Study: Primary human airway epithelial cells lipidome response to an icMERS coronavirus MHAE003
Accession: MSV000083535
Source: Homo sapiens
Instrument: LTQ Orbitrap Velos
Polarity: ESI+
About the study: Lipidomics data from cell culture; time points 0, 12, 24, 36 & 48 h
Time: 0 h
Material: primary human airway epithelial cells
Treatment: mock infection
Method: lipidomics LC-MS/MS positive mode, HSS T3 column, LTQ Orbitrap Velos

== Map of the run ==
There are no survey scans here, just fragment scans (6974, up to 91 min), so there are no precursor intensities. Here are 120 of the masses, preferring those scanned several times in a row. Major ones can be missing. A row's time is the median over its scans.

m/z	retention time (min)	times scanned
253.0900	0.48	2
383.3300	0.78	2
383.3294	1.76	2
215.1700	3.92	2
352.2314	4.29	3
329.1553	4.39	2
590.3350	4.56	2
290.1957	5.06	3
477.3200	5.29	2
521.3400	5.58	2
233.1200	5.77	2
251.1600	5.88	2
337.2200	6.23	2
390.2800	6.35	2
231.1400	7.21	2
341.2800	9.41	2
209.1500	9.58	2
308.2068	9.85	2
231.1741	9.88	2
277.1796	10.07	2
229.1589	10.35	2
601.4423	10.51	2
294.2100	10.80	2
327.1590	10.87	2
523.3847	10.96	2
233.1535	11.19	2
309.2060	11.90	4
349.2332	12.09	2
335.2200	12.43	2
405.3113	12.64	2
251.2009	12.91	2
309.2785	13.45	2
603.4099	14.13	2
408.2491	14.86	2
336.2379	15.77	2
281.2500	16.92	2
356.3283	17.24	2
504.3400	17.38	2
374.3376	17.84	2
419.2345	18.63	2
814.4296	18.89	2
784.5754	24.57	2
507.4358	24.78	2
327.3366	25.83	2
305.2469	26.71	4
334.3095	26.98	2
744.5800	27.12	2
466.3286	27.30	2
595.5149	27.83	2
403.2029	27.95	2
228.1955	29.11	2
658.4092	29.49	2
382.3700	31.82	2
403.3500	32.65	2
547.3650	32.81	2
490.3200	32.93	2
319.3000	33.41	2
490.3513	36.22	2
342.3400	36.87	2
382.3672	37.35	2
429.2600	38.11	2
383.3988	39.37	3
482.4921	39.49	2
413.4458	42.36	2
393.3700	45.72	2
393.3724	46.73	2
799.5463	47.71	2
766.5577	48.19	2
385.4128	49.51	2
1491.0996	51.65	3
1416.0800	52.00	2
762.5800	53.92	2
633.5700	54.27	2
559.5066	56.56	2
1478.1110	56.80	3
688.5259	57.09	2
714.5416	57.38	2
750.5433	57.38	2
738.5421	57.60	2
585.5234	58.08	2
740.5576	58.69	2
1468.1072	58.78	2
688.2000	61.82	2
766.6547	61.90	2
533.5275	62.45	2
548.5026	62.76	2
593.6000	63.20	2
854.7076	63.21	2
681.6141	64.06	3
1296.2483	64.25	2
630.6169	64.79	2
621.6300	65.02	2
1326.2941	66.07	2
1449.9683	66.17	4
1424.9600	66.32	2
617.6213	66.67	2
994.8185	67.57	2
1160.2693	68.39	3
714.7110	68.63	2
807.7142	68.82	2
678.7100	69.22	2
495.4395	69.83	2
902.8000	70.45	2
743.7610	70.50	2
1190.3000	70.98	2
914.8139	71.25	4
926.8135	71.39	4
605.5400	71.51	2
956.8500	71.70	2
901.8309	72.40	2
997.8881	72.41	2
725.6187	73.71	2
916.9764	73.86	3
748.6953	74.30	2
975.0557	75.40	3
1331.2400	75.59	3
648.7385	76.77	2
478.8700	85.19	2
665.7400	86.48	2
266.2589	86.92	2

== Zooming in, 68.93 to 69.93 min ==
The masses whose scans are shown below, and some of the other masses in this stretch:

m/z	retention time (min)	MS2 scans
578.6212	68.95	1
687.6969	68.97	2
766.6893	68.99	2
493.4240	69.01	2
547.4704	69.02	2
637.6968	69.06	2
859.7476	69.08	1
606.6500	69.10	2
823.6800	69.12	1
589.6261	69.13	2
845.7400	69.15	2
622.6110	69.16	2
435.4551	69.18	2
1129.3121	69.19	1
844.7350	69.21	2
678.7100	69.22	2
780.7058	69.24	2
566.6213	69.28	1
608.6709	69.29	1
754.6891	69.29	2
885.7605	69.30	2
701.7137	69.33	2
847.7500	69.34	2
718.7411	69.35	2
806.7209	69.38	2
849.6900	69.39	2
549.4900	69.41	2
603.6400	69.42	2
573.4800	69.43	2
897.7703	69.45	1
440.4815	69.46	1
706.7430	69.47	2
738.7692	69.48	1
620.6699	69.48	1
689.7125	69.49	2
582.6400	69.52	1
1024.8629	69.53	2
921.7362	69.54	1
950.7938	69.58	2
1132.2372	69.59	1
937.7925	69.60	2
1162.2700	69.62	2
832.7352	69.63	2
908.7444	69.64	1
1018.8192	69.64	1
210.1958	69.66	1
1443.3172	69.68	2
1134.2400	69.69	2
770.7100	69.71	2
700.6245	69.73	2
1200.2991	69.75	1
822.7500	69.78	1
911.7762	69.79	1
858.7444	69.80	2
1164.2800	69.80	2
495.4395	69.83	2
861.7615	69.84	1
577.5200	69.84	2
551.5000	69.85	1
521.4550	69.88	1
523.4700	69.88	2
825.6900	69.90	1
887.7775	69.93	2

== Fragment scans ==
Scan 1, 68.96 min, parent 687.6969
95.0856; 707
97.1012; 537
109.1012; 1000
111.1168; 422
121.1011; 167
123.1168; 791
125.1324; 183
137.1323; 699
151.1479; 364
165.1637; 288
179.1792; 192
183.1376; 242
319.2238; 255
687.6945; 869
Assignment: Formula candidates: C47H91O2+ 0.63. Assuming C47H91O2+: assigned ions: 183.1376 C11H19O2+, 179.1792 C13H23+, 165.1637 C12H21+, 151.1479 C11H19+, 137.1323 C10H17+, 125.1324 C9H17+, 123.1168 C9H15+, 121.1011 C9H13+, 111.1168 C8H15+, 109.1012 C8H13+, 97.1012 C7H13+, 95.0856 C7H11+.

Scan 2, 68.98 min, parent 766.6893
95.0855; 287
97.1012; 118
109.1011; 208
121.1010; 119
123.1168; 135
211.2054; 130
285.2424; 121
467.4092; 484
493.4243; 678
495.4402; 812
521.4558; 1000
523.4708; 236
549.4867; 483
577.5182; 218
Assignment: [M+NH4]+ of TG 44:1, C47H88O6 (rule-based lipid annotation).
Fragment ions:
m/z 95.0855 C7H11+
m/z 97.1012 C7H13+
m/z 109.1011 C8H13+
m/z 121.1010 C9H13+
m/z 123.1168 C9H15+
m/z 211.2054 C14H27O+
m/z 285.2424 C17H33O3+
m/z 467.4092 C29H55O4+
m/z 493.4243 C31H57O4+
m/z 495.4402 C31H59O4+
m/z 521.4558 C33H61O4+
m/z 523.4708 C33H63O4+
m/z 549.4867 C35H65O4+
m/z 577.5182 C37H69O4+ loss of C10H23NO2

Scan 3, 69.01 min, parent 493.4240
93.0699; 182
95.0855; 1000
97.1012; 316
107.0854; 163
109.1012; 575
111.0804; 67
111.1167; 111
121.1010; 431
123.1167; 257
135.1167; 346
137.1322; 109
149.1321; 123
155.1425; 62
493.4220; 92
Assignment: Composition C31H57O4+; not identified further.
Fragment ions:
m/z 93.0699 C7H9+
m/z 95.0855 C7H11+
m/z 97.1012 C7H13+
m/z 107.0854 C8H11+
m/z 109.1012 C8H13+
m/z 111.0804 C7H11O+
m/z 111.1167 C8H15+
m/z 121.1010 C9H13+
m/z 123.1167 C9H15+
m/z 135.1167 C10H15+
m/z 137.1322 C10H17+
m/z 149.1321 C11H17+
m/z 155.1425 C10H19O+
m/z 493.4220 C31H57O4+ precursor

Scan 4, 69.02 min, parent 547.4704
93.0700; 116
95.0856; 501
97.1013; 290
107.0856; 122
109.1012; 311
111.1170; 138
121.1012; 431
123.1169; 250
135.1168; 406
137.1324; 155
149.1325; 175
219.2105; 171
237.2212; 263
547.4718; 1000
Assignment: Composition C35H63O4+; not identified further.
Fragment ions:
m/z 93.0700 C7H9+
m/z 95.0856 C7H11+
m/z 97.1013 C7H13+
m/z 107.0856 C8H11+
m/z 109.1012 C8H13+
m/z 111.1170 C8H15+
m/z 121.1012 C9H13+
m/z 123.1169 C9H15+
m/z 135.1168 C10H15+
m/z 137.1324 C10H17+
m/z 149.1325 C11H17+
m/z 219.2105 C16H27+
m/z 237.2212 C16H29O+
m/z 547.4718 C35H63O4+ precursor

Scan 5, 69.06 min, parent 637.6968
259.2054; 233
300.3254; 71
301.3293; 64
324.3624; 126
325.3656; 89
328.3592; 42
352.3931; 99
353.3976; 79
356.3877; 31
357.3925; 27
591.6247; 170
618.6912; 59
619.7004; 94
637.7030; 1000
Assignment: No confident match or formula.

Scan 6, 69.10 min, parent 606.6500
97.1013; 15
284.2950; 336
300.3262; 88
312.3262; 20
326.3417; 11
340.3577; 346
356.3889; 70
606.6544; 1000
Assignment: Tentative composition C41H84NO+.
Fragment ions:
m/z 97.1013 C7H13+
m/z 284.2950 C18H38NO+
m/z 300.3262 C19H42NO+
m/z 312.3262 C20H42NO+
m/z 340.3577 C22H46NO+
m/z 356.3889 C23H50NO+
m/z 606.6544 C41H84NO+ precursor
Ranked candidates for C41H83NO [M+H]+:
0.07 CCCCCCCCCCCCCCCCCCCCCC(=O)NCCCCCCCCCCCCCCCCCCC (in silico)
0.05 CCCCCCCCCCCCCCCCCCCCCCCNC(=O)CCCCCCCCCCCCCCCCC (in silico)
0.88 other

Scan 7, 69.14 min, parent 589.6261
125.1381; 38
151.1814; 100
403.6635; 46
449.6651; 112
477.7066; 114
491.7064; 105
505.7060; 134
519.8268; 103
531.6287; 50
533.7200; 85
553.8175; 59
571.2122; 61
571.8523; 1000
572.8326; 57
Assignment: Reads as inorganic or metal-containing ion.

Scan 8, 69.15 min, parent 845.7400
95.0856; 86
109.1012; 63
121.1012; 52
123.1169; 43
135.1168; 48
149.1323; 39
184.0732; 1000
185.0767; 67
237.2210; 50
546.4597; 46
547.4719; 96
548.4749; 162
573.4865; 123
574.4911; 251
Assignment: Level 3: SM 44:0;O2 | C49H101N2O6P | [M+H]+.
Fragment ions:
m/z 95.0856 C7H11+
m/z 109.1012 C8H13+
m/z 121.1012 C9H13+
m/z 123.1169 C9H15+
m/z 135.1168 C10H15+
m/z 184.0732 C5H15NO4P+
m/z 237.2210 C16H29O+

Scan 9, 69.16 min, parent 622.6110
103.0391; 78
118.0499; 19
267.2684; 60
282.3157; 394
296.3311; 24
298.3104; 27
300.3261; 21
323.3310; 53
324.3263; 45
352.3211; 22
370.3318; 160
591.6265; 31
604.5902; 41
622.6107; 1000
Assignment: Tentative composition C40H80NO3+. This scan alone may not settle the call.
Fragment ions:
m/z 103.0391 C4H7O3+
m/z 118.0499 C4H8NO3+
m/z 267.2684 C18H35O+
m/z 282.3157 C19H40N+
m/z 296.3311 C20H42N+
m/z 298.3104 C19H40NO+
m/z 300.3261 C19H42NO+
m/z 323.3310 C22H43O+
m/z 324.3263 C21H42NO+
m/z 352.3211 C22H42NO2+
m/z 370.3318 C22H44NO3+
m/z 622.6107 C40H80NO3+ precursor

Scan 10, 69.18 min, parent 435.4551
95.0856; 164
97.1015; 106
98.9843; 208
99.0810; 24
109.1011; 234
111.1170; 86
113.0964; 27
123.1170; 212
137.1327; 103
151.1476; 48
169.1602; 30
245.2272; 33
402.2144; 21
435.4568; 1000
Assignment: Ion C30H59O+, likely [M+H]+ of C30H58O; structure open.
Fragment ions:
m/z 95.0856 C7H11+
m/z 97.1015 C7H13+
m/z 99.0810 C6H11O+
m/z 109.1011 C8H13+
m/z 111.1170 C8H15+
m/z 113.0964 C7H13O+
m/z 123.1170 C9H15+
m/z 137.1327 C10H17+
m/z 151.1476 C11H19+
m/z 435.4568 C30H59O+ precursor
Ranked candidates for C30H58O [M+H]+:
0.07 CCCCCCCCCCCCCCCCCCCCCCCC=CCCCC(C)=O (in silico)
0.05 cyclotriacontanone, O=C1CCCCCCCCCCCCCCCCCCCCCCCCCCCCC1
0.04 triacont-7-en-11-one, CCCCCCC=CCCC(=O)CCCCCCCCCCCCCCCCCCC
0.84 other

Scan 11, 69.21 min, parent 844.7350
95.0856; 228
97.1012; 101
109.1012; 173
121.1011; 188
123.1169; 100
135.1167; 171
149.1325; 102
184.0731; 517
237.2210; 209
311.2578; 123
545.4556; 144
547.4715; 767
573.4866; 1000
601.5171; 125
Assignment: Lipid: TG 50:4 (C53H94O6, [M+NH4]+).
Fragment ions:
m/z 95.0856 C7H11+
m/z 97.1012 C7H13+
m/z 109.1012 C8H13+
m/z 121.1011 C9H13+
m/z 123.1169 C9H15+
m/z 135.1167 C10H15+
m/z 149.1325 C11H17+
m/z 237.2210 C16H29O+
m/z 311.2578 C19H35O3+
m/z 545.4556 C35H61O4+
m/z 547.4715 C35H63O4+
m/z 573.4866 C37H65O4+
m/z 601.5171 C39H69O4+

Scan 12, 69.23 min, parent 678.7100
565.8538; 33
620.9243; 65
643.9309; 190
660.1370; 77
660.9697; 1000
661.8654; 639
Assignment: Tentative composition C45H92NO2+. This scan alone may not settle the call.

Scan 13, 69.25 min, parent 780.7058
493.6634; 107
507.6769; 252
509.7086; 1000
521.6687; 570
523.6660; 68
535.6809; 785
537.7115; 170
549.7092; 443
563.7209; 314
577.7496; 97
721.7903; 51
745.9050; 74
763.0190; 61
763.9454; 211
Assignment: Composition C48H94NO6+; not identified further. This scan alone may not settle the call.

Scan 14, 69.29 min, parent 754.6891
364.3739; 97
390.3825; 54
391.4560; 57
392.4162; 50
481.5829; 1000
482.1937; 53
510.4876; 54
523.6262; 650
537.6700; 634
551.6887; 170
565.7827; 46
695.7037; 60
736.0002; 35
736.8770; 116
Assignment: Tentative composition C46H92NO6+.

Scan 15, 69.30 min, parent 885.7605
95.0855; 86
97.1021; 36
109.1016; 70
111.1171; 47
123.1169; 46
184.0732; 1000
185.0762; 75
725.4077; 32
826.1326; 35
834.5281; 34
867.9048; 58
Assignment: Low-mass fragments fit 109.1016 C8H13+, 95.0855 C7H11+.

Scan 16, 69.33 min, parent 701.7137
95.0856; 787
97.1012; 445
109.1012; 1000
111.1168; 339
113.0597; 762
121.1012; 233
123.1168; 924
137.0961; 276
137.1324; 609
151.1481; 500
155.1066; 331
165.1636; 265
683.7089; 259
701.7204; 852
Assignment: Formula candidates: C48H93O2+ 0.67. Assuming C48H93O2+: assigned product ions: 683.7089 C48H91O+, 165.1636 C12H21+, 155.1066 C9H15O2+, 151.1481 C11H19+, 137.1324 C10H17+, 137.0961 C9H13O+, 123.1168 C9H15+, 121.1012 C9H13+, 113.0597 C6H9O2+, 111.1168 C8H15+, 109.1012 C8H13+, 97.1012 C7H13+, 95.0856 C7H11+.

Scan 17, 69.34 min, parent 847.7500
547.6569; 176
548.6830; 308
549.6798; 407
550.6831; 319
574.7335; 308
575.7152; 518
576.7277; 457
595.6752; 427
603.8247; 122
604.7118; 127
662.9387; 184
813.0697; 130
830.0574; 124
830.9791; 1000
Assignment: Tentative composition C52H99N2O6+. Another ion of the same compound would help confirm this.

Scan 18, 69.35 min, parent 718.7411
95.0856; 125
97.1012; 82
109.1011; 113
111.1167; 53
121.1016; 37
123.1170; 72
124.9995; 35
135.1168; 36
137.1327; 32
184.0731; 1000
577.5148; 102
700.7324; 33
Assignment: Low-mass fragments fit 123.1170 C9H15+, 111.1167 C8H15+, 109.1011 C8H13+, 97.1012 C7H13+, 95.0856 C7H11+.

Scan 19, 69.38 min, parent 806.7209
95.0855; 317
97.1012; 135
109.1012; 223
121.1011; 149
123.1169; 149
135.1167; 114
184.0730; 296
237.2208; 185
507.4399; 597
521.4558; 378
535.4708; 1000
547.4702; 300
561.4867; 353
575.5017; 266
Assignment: [M+NH4]+ of TG 47:2, C50H92O6 (rule-based lipid annotation).
Fragment ions:
m/z 95.0855 C7H11+
m/z 97.1012 C7H13+
m/z 109.1012 C8H13+
m/z 121.1011 C9H13+
m/z 123.1169 C9H15+
m/z 135.1167 C10H15+
m/z 237.2208 C16H29O+
m/z 507.4399 C32H59O4+
m/z 521.4558 C33H61O4+
m/z 535.4708 C34H63O4+
m/z 547.4702 C35H63O4+
m/z 561.4867 C36H65O4+
m/z 575.5017 C37H67O4+

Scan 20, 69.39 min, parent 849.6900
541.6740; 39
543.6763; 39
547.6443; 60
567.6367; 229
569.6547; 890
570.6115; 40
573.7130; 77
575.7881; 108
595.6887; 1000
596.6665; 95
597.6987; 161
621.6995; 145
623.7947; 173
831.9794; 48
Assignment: Tentative composition C53H94NaO6+. This scan alone may not settle the call.

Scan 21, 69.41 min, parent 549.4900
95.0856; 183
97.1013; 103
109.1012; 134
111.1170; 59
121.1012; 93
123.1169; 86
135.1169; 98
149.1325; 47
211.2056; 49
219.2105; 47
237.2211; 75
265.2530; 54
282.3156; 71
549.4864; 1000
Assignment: Ion C35H65O4+, likely [M+H-H2O]+ of C35H66O5; structure open.
Fragment ions:
m/z 95.0856 C7H11+
m/z 97.1013 C7H13+
m/z 109.1012 C8H13+
m/z 111.1170 C8H15+
m/z 121.1012 C9H13+
m/z 123.1169 C9H15+
m/z 135.1169 C10H15+
m/z 149.1325 C11H17+
m/z 211.2056 C14H27O+
m/z 219.2105 C16H27+
m/z 237.2211 C16H29O+
m/z 265.2530 C18H33O+
m/z 549.4864 C35H65O4+ precursor

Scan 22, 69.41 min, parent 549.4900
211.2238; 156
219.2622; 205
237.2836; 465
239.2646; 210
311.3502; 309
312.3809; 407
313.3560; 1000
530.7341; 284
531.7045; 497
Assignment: Composition C35H65O4+; not identified further. This scan alone may not settle the call.

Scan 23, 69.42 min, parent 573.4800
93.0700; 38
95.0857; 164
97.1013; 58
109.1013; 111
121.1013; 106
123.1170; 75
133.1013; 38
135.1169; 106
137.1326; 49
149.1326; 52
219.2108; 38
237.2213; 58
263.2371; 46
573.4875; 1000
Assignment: Low-mass fragments fit 149.1326 C11H17+, 137.1326 C10H17+, 135.1169 C10H15+, 133.1013 C10H13+, 123.1170 C9H15+, 121.1013 C9H13+, 109.1013 C8H13+, 97.1013 C7H13+, 95.0857 C7H11+, 93.0700 C7H9+. Formula candidates: C32H65N2O6+ 0.21.

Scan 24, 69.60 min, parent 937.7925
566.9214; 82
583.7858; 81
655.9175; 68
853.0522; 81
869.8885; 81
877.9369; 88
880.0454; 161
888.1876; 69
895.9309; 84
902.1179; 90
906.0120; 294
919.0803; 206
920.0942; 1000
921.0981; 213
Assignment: Tentative composition C59H105N2O6+. Another ion of the same compound would help confirm this.

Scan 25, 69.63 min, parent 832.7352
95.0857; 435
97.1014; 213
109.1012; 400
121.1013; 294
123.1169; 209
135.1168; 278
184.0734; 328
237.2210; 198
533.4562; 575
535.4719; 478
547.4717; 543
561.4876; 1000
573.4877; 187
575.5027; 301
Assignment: Level 3: TG 49:3 | C52H94O6 | [M+NH4]+.
Fragment ions:
m/z 95.0857 C7H11+
m/z 97.1014 C7H13+
m/z 109.1012 C8H13+
m/z 121.1013 C9H13+
m/z 123.1169 C9H15+
m/z 135.1168 C10H15+
m/z 237.2210 C16H29O+
m/z 533.4562 C34H61O4+
m/z 535.4719 C34H63O4+
m/z 547.4717 C35H63O4+
m/z 561.4876 C36H65O4+
m/z 573.4877 C37H65O4+
m/z 575.5027 C37H67O4+

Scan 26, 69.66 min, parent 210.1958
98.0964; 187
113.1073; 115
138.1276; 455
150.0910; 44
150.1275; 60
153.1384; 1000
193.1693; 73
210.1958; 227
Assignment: Ion C12H24N3+, likely [M+H]+ of C12H23N3; structure open.
Fragment ions:
m/z 98.0964 C6H12N+ loss of C6H12N2
m/z 113.1073 C6H13N2+ loss of C6H11N
m/z 138.1276 C9H16N+ loss of C3H8N2
m/z 150.1275 C10H16N+ loss of C2H8N2
m/z 153.1384 C9H17N2+ loss of C3H7N
m/z 193.1693 C12H21N2+ loss of NH3
m/z 210.1958 C12H24N3+ precursor

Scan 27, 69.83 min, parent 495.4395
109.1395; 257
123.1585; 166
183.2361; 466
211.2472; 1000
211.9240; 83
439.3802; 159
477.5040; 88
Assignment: Composition C31H59O4+; not identified further. This scan alone may not settle the call.

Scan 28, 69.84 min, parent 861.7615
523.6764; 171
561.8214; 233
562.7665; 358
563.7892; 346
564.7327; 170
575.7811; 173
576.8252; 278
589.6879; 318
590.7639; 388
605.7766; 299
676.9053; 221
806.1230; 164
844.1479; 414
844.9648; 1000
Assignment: Tentative composition C53H101N2O6+. Another ion of the same compound would help confirm this.

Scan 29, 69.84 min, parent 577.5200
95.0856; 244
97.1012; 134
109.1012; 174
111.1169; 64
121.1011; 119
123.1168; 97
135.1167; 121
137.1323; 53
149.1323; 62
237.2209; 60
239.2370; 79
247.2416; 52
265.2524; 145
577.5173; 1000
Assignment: Composition C37H69O4+; not identified further.
Fragment ions:
m/z 95.0856 C7H11+
m/z 97.1012 C7H13+
m/z 109.1012 C8H13+
m/z 111.1169 C8H15+
m/z 121.1011 C9H13+
m/z 123.1168 C9H15+
m/z 135.1167 C10H15+
m/z 137.1323 C10H17+
m/z 149.1323 C11H17+
m/z 237.2209 C16H29O+
m/z 239.2370 C16H31O+
m/z 247.2416 C18H31+
m/z 265.2524 C18H33O+
m/z 577.5173 C37H69O4+ precursor

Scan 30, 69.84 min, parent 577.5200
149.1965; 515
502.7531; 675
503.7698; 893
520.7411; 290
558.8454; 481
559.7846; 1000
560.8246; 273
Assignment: Reads as inorganic or metal-containing ion.

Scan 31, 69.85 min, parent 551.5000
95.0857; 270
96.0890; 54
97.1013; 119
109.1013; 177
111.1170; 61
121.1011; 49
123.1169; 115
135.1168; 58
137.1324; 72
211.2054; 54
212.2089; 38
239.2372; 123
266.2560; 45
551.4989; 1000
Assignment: Low-mass fragments fit 137.1324 C10H17+, 135.1168 C10H15+, 123.1169 C9H15+, 121.1011 C9H13+, 111.1170 C8H15+, 109.1013 C8H13+, 97.1013 C7H13+, 95.0857 C7H11+. Formula candidates: C35H67O4+ 0.28.

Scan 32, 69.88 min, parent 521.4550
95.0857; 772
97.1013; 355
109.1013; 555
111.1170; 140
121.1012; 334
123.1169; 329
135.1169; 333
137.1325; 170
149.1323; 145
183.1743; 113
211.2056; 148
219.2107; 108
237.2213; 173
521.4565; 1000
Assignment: Composition C33H61O4+; not identified further. Class: Glycerolipids.
Fragment ions:
m/z 95.0857 C7H11+
m/z 97.1013 C7H13+
m/z 109.1013 C8H13+
m/z 111.1170 C8H15+
m/z 121.1012 C9H13+
m/z 123.1169 C9H15+
m/z 135.1169 C10H15+
m/z 137.1325 C10H17+
m/z 149.1323 C11H17+
m/z 183.1743 C12H23O+
m/z 211.2056 C14H27O+
m/z 219.2107 C16H27+
m/z 237.2213 C16H29O+
m/z 521.4565 C33H61O4+ precursor

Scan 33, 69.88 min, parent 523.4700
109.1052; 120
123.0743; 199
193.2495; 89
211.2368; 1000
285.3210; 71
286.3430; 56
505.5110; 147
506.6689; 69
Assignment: Composition C33H63O4+; not identified further. This scan alone may not settle the call.

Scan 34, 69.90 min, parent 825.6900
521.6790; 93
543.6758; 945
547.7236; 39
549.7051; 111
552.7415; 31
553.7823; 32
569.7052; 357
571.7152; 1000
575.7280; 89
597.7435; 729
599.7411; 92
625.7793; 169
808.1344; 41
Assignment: Composition C51H94NaO6+; not identified further. This scan alone may not settle the call.

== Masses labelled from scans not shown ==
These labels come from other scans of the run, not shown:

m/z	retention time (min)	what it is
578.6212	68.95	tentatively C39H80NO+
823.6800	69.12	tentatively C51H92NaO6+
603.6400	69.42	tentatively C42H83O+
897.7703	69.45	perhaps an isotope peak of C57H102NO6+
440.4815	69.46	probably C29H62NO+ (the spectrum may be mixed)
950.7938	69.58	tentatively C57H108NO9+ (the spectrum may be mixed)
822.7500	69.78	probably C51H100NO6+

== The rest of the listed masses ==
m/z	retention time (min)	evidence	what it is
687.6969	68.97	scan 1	unlabelled
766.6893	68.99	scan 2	TG 44:1, C47H88O6 [M+NH4]+
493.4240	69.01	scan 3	C31H57O4+
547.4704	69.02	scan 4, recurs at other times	C35H63O4+ (perhaps background, or a peak's tail)
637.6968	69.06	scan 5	unlabelled
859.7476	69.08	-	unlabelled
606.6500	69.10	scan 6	tentatively C41H84NO+
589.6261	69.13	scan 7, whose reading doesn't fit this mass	unlabelled
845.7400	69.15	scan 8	SM 44:0;O2, C49H101N2O6P [M+H]+
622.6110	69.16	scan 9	tentatively C40H80NO3+
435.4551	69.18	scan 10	probably C30H58O [M+H]+
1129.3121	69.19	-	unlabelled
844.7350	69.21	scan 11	TG 50:4, C53H94O6 [M+NH4]+
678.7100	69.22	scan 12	tentatively C45H92NO2+
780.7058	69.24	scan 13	probably C48H94NO6+
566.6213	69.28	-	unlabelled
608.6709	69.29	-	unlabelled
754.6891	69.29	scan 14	tentatively C46H92NO6+
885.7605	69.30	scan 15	unlabelled
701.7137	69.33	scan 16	unlabelled
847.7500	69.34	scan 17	tentatively C52H99N2O6+
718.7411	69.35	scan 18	unlabelled
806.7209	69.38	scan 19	TG 47:2, C50H92O6 [M+NH4]+
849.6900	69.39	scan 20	tentatively C53H94NaO6+
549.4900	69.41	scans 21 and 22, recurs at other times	probably C35H66O5 [M+H-H2O]+ (perhaps background, or a peak's tail)
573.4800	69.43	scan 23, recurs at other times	unlabelled (perhaps background, or a peak's tail)
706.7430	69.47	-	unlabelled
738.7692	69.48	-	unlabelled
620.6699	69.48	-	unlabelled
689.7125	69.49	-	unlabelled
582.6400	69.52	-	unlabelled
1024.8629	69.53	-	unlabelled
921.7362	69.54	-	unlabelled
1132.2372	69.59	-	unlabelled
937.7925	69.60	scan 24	tentatively C59H105N2O6+
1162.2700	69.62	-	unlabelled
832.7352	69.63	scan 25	TG 49:3, C52H94O6 [M+NH4]+
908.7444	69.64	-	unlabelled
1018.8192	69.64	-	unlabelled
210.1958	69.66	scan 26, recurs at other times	probably C12H23N3 [M+H]+ (perhaps background, or a peak's tail)
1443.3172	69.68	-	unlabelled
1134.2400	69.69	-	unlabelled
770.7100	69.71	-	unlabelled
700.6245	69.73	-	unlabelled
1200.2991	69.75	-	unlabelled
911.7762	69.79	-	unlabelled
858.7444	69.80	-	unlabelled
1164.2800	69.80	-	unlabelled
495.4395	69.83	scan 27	probably C31H59O4+
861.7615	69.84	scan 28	tentatively C53H101N2O6+
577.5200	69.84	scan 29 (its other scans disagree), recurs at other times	C37H69O4+ (perhaps background, or a peak's tail)
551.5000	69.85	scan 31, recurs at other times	unlabelled (perhaps background, or a peak's tail)
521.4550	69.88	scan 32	C33H61O4+
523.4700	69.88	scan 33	probably C33H63O4+
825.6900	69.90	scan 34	probably C51H94NaO6+
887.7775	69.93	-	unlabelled